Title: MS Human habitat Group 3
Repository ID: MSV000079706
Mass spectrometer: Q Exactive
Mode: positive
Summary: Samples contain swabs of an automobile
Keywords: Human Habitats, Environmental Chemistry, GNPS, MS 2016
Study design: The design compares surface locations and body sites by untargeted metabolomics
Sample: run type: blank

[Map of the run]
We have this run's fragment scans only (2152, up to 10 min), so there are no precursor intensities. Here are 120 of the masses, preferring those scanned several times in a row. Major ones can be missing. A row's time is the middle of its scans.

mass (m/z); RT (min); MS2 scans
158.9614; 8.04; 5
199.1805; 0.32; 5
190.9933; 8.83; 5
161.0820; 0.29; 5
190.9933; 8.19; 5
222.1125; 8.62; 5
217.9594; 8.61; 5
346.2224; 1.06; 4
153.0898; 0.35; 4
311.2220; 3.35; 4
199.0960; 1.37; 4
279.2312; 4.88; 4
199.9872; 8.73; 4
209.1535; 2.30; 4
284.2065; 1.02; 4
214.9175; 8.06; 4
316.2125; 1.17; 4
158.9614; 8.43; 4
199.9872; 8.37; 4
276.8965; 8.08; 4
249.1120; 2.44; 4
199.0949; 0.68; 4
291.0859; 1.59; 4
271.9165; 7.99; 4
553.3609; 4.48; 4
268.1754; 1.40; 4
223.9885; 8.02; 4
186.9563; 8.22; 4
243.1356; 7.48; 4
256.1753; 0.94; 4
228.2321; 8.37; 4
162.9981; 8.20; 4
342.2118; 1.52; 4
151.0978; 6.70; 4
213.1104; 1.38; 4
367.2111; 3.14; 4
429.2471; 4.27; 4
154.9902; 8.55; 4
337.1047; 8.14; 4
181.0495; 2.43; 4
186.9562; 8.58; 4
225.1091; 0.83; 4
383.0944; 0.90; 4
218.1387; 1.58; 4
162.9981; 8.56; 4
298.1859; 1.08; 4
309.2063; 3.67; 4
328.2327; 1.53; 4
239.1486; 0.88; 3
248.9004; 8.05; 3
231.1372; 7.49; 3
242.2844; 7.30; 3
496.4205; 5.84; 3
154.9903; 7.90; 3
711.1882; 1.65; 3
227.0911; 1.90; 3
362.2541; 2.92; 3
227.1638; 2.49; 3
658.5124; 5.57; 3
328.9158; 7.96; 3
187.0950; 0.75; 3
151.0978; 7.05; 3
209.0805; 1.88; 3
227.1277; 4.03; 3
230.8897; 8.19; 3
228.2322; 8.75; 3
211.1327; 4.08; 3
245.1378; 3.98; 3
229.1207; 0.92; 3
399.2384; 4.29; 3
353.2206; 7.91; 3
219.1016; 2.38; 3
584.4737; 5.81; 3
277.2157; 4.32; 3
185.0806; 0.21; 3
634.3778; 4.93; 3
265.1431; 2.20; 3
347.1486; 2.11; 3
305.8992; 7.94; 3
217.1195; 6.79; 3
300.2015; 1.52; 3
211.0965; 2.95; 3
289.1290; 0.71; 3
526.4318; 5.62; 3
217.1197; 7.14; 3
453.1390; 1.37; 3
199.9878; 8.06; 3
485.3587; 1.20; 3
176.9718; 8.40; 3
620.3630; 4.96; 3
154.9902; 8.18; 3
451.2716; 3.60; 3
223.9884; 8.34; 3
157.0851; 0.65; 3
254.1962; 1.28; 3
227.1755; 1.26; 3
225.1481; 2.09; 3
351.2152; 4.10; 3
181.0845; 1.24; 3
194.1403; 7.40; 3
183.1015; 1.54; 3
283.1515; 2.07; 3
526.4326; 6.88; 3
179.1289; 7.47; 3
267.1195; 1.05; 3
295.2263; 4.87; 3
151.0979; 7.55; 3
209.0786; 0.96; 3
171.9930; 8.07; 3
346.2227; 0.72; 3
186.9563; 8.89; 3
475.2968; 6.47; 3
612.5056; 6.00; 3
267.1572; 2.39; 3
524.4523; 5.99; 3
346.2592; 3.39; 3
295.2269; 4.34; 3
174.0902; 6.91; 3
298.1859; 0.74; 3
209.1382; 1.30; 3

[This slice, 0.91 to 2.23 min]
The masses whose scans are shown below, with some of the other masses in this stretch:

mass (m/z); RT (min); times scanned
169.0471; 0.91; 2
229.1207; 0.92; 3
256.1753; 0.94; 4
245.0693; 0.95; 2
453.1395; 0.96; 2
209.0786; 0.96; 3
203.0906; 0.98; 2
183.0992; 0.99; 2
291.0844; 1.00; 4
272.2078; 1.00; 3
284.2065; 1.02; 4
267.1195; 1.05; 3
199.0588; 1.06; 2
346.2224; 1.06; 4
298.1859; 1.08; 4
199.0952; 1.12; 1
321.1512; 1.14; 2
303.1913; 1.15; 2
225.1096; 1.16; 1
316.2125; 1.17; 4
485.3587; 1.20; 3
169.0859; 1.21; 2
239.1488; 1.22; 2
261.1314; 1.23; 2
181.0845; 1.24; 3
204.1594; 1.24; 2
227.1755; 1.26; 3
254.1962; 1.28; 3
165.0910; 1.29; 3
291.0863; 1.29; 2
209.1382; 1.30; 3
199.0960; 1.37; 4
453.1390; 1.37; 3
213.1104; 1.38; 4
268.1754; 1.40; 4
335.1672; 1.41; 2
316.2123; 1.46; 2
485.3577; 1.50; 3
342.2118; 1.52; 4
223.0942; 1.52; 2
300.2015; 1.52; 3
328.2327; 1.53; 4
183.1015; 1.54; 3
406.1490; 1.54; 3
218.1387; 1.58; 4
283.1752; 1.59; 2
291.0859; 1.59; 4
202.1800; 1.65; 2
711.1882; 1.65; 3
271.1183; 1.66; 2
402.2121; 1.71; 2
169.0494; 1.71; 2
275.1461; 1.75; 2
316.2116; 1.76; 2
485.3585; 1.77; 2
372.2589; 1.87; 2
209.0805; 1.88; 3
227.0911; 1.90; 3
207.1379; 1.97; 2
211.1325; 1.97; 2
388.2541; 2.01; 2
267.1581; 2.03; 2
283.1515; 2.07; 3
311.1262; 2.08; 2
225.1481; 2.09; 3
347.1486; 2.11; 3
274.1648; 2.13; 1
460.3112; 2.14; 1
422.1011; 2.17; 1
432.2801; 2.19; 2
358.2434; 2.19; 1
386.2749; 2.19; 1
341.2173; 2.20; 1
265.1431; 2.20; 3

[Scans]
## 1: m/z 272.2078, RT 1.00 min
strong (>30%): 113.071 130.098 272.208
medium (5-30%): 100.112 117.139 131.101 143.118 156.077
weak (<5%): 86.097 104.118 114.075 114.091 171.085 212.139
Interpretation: Fragments: 156.077 C6H10N3O2+, 130.098 C5H12N3O+, 117.139 C6H17N2+, 113.071 C5H9N2O+. Ion formula probably C12H26N5O2+.

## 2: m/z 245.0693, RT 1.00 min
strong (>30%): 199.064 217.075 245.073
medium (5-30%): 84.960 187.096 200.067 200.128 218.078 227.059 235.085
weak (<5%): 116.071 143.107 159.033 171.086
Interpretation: Reads as metal adduct ion.

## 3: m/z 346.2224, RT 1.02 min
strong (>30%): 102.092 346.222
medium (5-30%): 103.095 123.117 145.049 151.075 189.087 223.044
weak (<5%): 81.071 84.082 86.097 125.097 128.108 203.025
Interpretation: Likely formula C17H31NO6 ([M+H]+, ion C17H32NO6+). This scan alone may not settle the call.
Possible structures for C17H31NO6 [M+H]+ (probability):
0.14 CC1(C)CC(OC(=O)CCC(=O)OCCO)CC(C)(C)N1CCO (in silico)
0.05 CC1(C)CC(OCCOC(=O)CCC(=O)O)CC(C)(C)N1CCO (in silico)
0.81 none of these

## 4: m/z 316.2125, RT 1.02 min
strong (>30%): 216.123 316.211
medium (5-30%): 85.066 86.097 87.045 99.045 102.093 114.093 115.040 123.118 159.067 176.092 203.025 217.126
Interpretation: Ion formula probably C16H30NO5+. This scan alone may not settle the call.

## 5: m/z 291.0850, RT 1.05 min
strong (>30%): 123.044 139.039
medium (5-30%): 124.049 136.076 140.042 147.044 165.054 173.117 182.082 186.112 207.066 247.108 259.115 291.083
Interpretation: Low-mass fragments fit 139.039 C7H7O3+, 136.076 C8H10NO+, 123.044 C7H7O2+. Formula: undetermined. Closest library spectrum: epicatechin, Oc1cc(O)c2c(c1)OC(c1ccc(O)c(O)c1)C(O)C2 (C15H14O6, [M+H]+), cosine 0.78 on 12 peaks; too weak to name it.

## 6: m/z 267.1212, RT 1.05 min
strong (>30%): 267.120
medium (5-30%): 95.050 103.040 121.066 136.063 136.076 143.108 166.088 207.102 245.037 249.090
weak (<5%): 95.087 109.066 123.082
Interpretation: Low-mass fragments fit 136.076 C8H10NO+. Commonly read as 136.076 (tyrosine immonium), though other structures fit. Formula: undetermined. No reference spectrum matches.

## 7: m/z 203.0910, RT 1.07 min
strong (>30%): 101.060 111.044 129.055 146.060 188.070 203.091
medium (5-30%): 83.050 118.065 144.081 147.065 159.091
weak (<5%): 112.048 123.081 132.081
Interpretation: Assigned ions: 111.044 C6H7O2+, 101.060 C5H9O2+. Ion formula probably C9H15O5+.

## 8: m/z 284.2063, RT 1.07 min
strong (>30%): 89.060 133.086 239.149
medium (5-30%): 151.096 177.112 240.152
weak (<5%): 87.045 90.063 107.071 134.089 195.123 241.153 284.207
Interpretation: Losses from the precursor: C2H7N to 239.149. Assigned ions: 239.149 C10H23O6+, 195.123 C8H19O5+, 151.096 C6H15O4+, 89.060 C4H9O2+. Tentatively 3,6,9,12,15-Pentaoxaheptadecan-1-ol, CCOCCOCCOCCOCCOCCO (C12H26O6, [M+NH4]+). Class: Organooxygen compounds.
Possible structures for C12H26O6 [M+NH4]+ (probability):
0.55 3,6,9,12,15-Pentaoxaheptadecan-1-ol, CCOCCOCCOCCOCCOCCO
0.45 none of these

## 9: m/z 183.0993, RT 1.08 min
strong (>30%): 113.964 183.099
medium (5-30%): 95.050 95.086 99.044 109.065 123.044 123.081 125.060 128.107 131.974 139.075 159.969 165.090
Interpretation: The ion is C6H11N6O+.

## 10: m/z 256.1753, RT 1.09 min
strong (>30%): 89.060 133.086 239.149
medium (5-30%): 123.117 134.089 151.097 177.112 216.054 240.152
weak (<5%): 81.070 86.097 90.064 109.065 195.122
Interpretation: Losses from the precursor: NH3 to 239.149. Fragments: 239.149 C10H23O6+, 123.117 C9H15+, 89.060 C4H9O2+. Likely pentaethylene glycol, OCCOCCOCCOCCOCCO (C10H22O6, [M+NH4]+). Class: Organooxygen compounds.
Possible structures for C10H22O6 [M+NH4]+ (probability):
0.89 pentaethylene glycol, OCCOCCOCCOCCOCCO
0.11 none of these

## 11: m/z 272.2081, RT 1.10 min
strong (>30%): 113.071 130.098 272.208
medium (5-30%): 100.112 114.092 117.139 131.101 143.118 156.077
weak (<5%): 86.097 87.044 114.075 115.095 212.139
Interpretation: Fragments: 156.077 C6H10N3O2+, 130.098 C5H12N3O+, 117.139 C6H17N2+, 114.092 C6H12NO+, 113.071 C5H9N2O+, 100.112 C6H14N+. Ion formula probably C12H26N5O2+.

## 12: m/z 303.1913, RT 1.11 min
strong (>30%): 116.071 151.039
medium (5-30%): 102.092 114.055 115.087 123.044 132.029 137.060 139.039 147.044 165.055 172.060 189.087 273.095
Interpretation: Likely formula C14H26N2O5 ([M+H]+, ion C14H27N2O5+). Class: Carboxylic acids and derivatives. This scan alone may not settle the call.
Possible structures for C14H26N2O5 [M+H]+ (probability):
0.26 9-[[(1S)-4-amino-1-carboxybutyl]amino]-9-oxononanoic acid, NCCCC(NC(=O)CCCCCCCC(=O)O)C(=O)O
0.74 none of these

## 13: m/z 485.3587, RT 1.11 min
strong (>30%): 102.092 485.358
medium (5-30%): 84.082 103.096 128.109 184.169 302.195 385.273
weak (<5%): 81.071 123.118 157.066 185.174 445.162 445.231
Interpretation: Likely formula C26H48N2O6 ([M+H]+, ion C26H49N2O6+). This scan alone may not settle the call.
Possible structures for C26H48N2O6 [M+H]+ (probability):
0.44 CC1(C)CC(OC(=O)CCC(=O)OC2CC(C)(C)N(CCO)C(C)(C)C2)CC(C)(C)N1CCO
0.05 CCON1C(C)(C)CC(OC(=O)CCC(=O)OC2CC(C)(C)N(OCC)C(C)(C)C2)CC1(C)C
0.51 none of these

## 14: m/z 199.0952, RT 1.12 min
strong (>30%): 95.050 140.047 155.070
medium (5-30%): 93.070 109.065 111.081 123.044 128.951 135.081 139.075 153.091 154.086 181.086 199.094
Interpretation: Losses from the precursor: H2O to 181.086, CH2O2 to 153.091, C2H4O2 to 139.075, CH2O2 + H2O to 135.081. Low-mass fragments fit 155.070 C8H11O3+, 135.081 C9H11O+, 123.044 C7H7O2+, 95.050 C6H7O+, 93.070 C7H9+. Formula: undetermined. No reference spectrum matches.

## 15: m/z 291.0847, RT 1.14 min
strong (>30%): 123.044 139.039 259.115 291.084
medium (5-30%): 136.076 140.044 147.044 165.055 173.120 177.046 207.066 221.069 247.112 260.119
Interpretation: Fragments: 165.055 C9H9O3+, 139.039 C7H7O3+, 123.044 C7H7O2+. Likely epicatechin, Oc1cc(O)c2c(c1)OC(c1ccc(O)c(O)c1)C(O)C2 (C15H14O6, [M+H]+). Class: Flavonoids.
Possible structures for C15H14O6 [M+H]+ (probability):
0.80 epicatechin, Oc1cc(O)c2c(c1)OC(c1ccc(O)c(O)c1)C(O)C2
0.03 Oc1cc(O)c(CC2OC2c2ccc(O)c(O)c2)c(O)c1
0.17 none of these

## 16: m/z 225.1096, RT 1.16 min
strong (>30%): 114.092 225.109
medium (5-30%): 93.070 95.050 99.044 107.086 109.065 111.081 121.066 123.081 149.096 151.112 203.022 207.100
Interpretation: Peaks explained: 123.081 C8H11O+, 111.081 C7H11O+, 109.065 C7H9O+, 99.044 C5H7O2+. Ion formula probably C10H18NaO4+. Some main peaks are unassigned, so the spectrum may be mixed.

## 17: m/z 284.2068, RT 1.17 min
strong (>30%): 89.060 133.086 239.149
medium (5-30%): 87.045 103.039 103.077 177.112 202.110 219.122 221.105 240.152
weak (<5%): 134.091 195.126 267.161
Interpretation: Losses from the precursor: C2H7N to 239.149. Peaks explained: 239.149 C10H23O6+, 89.060 C4H9O2+, 87.045 C4H7O2+. Tentatively 3,6,9,12,15-Pentaoxaheptadecan-1-ol, CCOCCOCCOCCOCCOCCO (C12H26O6, [M+NH4]+). Class: Organooxygen compounds.
Possible structures for C12H26O6 [M+NH4]+ (probability):
0.52 3,6,9,12,15-Pentaoxaheptadecan-1-ol, CCOCCOCCOCCOCCOCCO
0.48 none of these

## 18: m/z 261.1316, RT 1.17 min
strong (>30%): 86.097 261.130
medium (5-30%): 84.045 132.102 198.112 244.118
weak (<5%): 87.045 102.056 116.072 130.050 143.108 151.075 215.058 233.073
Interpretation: Low-mass fragments fit 132.102 C6H14NO2+, 86.097 C5H12N+, 84.045 C4H6NO+. Commonly read as 86.097 (leucine or isoleucine immonium), 84.045 (glutamate or glutamine fragment), though other structures fit. Formula: undetermined. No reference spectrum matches.

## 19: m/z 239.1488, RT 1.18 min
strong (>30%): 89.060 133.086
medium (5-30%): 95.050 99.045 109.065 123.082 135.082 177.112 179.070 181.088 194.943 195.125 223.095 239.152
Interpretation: Tentatively pentaethylene glycol, OCCOCCOCCOCCOCCO or a related isomer (C10H22O6, [M+H]+). This scan alone may not settle the call.
Possible structures for C10H22O6 [M+H]+ (probability):
0.38 pentaethylene glycol, OCCOCCOCCOCCOCCO
0.62 none of these

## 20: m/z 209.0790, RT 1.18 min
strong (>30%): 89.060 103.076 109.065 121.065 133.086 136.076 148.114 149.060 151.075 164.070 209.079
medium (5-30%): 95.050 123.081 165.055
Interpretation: Ion formula probably C9H14NaO4+. The call may need more than this one scan.

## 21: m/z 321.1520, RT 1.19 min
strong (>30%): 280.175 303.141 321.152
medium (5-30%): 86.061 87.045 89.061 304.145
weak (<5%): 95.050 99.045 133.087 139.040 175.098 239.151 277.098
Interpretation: Losses from the precursor: H2O to 303.141. Low-mass fragments fit 87.045 C4H7O2+, 86.061 C4H8NO+. Formula: undetermined. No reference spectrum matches.

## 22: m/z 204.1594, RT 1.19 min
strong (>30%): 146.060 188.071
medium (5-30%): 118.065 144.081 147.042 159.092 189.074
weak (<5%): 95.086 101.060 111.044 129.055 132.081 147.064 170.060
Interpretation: Ion formula probably C10H22NO3+. The call may need more than this one scan. Some main peaks are unassigned, so the spectrum may be mixed.

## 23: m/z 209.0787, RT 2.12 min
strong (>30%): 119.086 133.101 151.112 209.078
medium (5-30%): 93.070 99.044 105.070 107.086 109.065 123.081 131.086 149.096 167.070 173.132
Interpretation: Low-mass fragments fit 123.081 C8H11O+, 109.065 C7H9O+, 107.086 C8H11+, 99.044 C5H7O2+, 93.070 C7H9+. Formula: undetermined. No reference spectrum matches.

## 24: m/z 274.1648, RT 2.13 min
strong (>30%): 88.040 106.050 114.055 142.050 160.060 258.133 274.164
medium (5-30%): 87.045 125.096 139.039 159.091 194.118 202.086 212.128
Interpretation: Assigned product ions: 160.060 C6H10NO4+, 142.050 C6H8NO3+, 114.055 C5H8NO2+. Likely formula C13H23NO5 ([M+H]+, ion C13H24NO5+). Class: Carboxylic acids and derivatives.

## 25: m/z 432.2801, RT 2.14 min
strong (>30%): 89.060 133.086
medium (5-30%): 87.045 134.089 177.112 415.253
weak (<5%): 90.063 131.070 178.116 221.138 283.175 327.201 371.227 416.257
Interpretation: Losses from the precursor: NH3 to 415.253. Assigned product ions: 415.253 C18H39O10+, 177.112 C8H17O4+, 89.060 C4H9O2+, 87.045 C4H7O2+. Likely Nonaethylene glycol, OCCOCCOCCOCCOCCOCCOCCOCCOCCO (C18H38O10, [M+NH4]+). Class: Organooxygen compounds.
Possible structures for C18H38O10 [M+NH4]+ (probability):
0.88 Nonaethylene glycol, OCCOCCOCCOCCOCCOCCOCCOCCOCCO
0.12 none of these

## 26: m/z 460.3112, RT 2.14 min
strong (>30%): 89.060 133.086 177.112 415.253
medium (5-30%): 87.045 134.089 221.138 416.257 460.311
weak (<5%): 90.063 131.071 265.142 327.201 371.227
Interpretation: Losses from the precursor: C2H7N to 415.253. Assigned ions: 415.253 C18H39O10+, 89.060 C4H9O2+. Tentatively PEG-10EO, CCOCCOCCOCCOCCOCCOCCOCCOCCOCCO (C20H42O10, [M+NH4]+). Class: Organooxygen compounds.
Possible structures for C20H42O10 [M+NH4]+ (probability):
0.55 PEG-10EO, CCOCCOCCOCCOCCOCCOCCOCCOCCOCCO
0.45 none of these

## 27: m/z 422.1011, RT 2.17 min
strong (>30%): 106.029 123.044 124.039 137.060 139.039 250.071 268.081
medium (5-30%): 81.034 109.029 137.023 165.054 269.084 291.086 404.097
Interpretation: Tentative formulas, best first: C18H20N3O7S+, score 0.76. If right, neutral C18H19N3O7S, [M+H]+. If C18H20N3O7S+: assigned ions: 268.081 C12H14NO6+, 137.060 C8H9O2+, 124.039 C6H6NO2+. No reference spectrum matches.

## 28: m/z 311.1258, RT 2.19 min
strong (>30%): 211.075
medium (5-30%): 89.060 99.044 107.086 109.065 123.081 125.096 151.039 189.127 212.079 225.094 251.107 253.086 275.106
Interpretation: Low-mass fragments fit 125.096 C8H13O+, 123.081 C8H11O+, 109.065 C7H9O+, 99.044 C5H7O2+, 89.060 C4H9O2+. Formula: undetermined. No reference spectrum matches.

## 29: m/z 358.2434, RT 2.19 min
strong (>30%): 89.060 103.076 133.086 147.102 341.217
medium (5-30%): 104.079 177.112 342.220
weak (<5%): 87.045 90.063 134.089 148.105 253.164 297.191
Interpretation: Losses from the precursor: NH3 to 341.217. Fragment formulas: 147.102 C7H15O3+, 103.076 C5H11O2+, 89.060 C4H9O2+. Likely COCCOCCOCCOCCOCCOCCOCCO (C15H32O8, [M+NH4]+). Class: Organooxygen compounds.
Possible structures for C15H32O8 [M+NH4]+ (probability):
0.76 COCCOCCOCCOCCOCCOCCOCCO
0.24 none of these

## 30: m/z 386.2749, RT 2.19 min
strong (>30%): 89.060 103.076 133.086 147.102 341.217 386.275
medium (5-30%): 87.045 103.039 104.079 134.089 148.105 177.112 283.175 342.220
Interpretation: Losses from the precursor: C2H7N to 341.217. Assigned ions: 341.217 C15H33O8+, 283.175 C12H27O7+, 177.112 C8H17O4+, 147.102 C7H15O3+, 103.076 C5H11O2+, 89.060 C4H9O2+. Ion formula probably C17H40NO8+.

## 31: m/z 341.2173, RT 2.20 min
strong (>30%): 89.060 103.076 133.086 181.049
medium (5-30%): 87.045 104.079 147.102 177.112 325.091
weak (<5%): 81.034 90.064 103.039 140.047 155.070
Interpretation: Elutes with scan 29, and together they fit one molecule, C15H32O8, as [M+NH4]+ there and [M+H]+ here. Tentatively COCCOCCOCCOCCOCCOCCOCCO (C15H32O8, [M+H]+). Class: Organooxygen compounds. This scan alone may not settle the call.
Possible structures for C15H32O8 [M+H]+ (probability):
0.64 COCCOCCOCCOCCOCCOCCOCCO
0.36 none of these

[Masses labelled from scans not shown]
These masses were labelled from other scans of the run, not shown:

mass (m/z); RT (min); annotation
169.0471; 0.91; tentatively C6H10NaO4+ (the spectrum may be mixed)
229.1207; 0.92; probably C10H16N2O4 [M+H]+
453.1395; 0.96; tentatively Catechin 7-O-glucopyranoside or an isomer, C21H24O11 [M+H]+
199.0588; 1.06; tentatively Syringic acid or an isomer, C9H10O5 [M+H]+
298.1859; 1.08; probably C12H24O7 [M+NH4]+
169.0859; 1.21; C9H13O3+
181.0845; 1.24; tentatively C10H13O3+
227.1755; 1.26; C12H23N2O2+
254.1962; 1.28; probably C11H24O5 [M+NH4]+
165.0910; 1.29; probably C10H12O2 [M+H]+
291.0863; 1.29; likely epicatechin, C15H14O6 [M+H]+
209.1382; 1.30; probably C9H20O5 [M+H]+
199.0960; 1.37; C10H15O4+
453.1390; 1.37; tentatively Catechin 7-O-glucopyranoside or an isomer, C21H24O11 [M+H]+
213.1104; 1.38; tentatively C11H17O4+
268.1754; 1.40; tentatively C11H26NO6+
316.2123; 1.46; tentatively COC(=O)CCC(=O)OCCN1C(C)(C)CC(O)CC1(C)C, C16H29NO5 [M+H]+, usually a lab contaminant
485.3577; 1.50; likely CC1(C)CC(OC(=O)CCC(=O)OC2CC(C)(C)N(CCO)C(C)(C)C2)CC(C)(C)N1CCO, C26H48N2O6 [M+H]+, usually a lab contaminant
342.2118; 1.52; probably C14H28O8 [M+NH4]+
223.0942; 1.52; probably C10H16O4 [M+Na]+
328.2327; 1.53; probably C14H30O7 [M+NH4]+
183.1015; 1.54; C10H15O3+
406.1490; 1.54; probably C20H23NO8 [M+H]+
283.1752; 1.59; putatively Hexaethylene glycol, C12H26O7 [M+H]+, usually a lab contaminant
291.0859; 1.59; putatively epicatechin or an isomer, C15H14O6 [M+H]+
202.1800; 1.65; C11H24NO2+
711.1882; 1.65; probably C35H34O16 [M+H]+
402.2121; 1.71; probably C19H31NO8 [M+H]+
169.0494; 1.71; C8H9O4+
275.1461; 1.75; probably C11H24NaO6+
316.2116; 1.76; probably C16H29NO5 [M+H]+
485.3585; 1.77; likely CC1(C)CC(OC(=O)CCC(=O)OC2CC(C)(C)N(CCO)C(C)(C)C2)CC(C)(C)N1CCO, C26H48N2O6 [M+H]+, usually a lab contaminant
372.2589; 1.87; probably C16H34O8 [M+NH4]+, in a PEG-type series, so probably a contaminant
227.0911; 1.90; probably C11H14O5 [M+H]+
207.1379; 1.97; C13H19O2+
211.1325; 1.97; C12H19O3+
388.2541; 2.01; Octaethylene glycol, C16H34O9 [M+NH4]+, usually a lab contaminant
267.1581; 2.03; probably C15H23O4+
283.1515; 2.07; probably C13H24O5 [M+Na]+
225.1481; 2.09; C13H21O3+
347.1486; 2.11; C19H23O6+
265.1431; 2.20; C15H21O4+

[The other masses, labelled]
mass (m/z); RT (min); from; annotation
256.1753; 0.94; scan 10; likely pentaethylene glycol, C10H22O6 [M+NH4]+, usually a lab contaminant
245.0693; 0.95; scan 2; probably a metal adduct ion
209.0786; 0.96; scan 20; tentatively C9H14NaO4+
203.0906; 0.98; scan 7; tentatively C9H15O5+
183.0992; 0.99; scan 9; probably C6H11N6O+
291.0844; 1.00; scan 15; likely epicatechin, C15H14O6 [M+H]+
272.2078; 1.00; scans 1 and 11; tentatively C12H26N5O2+
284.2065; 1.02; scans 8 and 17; tentatively 3,6,9,12,15-Pentaoxaheptadecan-1-ol, C12H26O6 [M+NH4]+, usually a lab contaminant
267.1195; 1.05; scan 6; unassigned
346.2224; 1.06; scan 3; probably C17H31NO6 [M+H]+
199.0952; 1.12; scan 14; unassigned
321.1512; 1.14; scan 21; unassigned
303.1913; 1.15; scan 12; probably C14H26N2O5 [M+H]+
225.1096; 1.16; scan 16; tentatively C10H18NaO4+ (the spectrum may be mixed)
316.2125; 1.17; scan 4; tentatively C16H30NO5+
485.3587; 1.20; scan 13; probably C26H48N2O6 [M+H]+
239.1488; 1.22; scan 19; tentatively pentaethylene glycol or an isomer, C10H22O6 [M+H]+, usually a lab contaminant
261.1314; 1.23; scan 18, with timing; probably [M+Na]+ of the molecule that gives 239.1488 (tentatively pentaethylene glycol or an isomer), usually a lab contaminant
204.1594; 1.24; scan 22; tentatively C10H22NO3+ (the spectrum may be mixed)
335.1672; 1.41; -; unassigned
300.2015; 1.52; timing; probably [M+NH4]+ of the molecule that gives 283.1752 (putatively Hexaethylene glycol), usually a lab contaminant
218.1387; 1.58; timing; probably [M+NH4]+ of the molecule that gives 223.0942 (C10H16O4)
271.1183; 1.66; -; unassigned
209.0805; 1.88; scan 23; unassigned
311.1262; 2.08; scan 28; unassigned
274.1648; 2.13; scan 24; probably C13H23NO5 [M+H]+
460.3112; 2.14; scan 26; tentatively PEG-10EO, C20H42O10 [M+NH4]+, usually a lab contaminant
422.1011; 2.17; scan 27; unassigned
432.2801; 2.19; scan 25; likely Nonaethylene glycol, C18H38O10 [M+NH4]+, usually a lab contaminant
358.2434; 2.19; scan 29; likely COCCOCCOCCOCCOCCOCCOCCO, C15H32O8 [M+NH4]+, usually a lab contaminant
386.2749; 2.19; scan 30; tentatively C17H40NO8+, in a PEG-type series, so probably a contaminant
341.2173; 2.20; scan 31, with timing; probably [M+H]+ of the molecule that gives 358.2434 (likely COCCOCCOCCOCCOCCOCCOCCO), usually a lab contaminant

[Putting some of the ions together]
- At 1.22 min, 2 masses probably come from one molecule, tentatively pentaethylene glycol or an isomer (C10H22O6), usually a lab contaminant: 239.1488 [M+H]+ and 261.1314 [M+Na]+.
- At 1.52 min, 2 masses probably come from one molecule, C10H16O4: 223.0942 [M+Na]+ and 218.1387 [M+NH4]+.
- At 1.59 min, 2 masses probably come from one molecule, putatively Hexaethylene glycol (C12H26O7), usually a lab contaminant: 283.1752 [M+H]+ and 300.2015 [M+NH4]+.
- At 2.19 min, 2 masses probably come from one molecule, likely COCCOCCOCCOCCOCCOCCOCCO (C15H32O8), usually a lab contaminant: 358.2434 [M+NH4]+ and 341.2173 [M+H]+.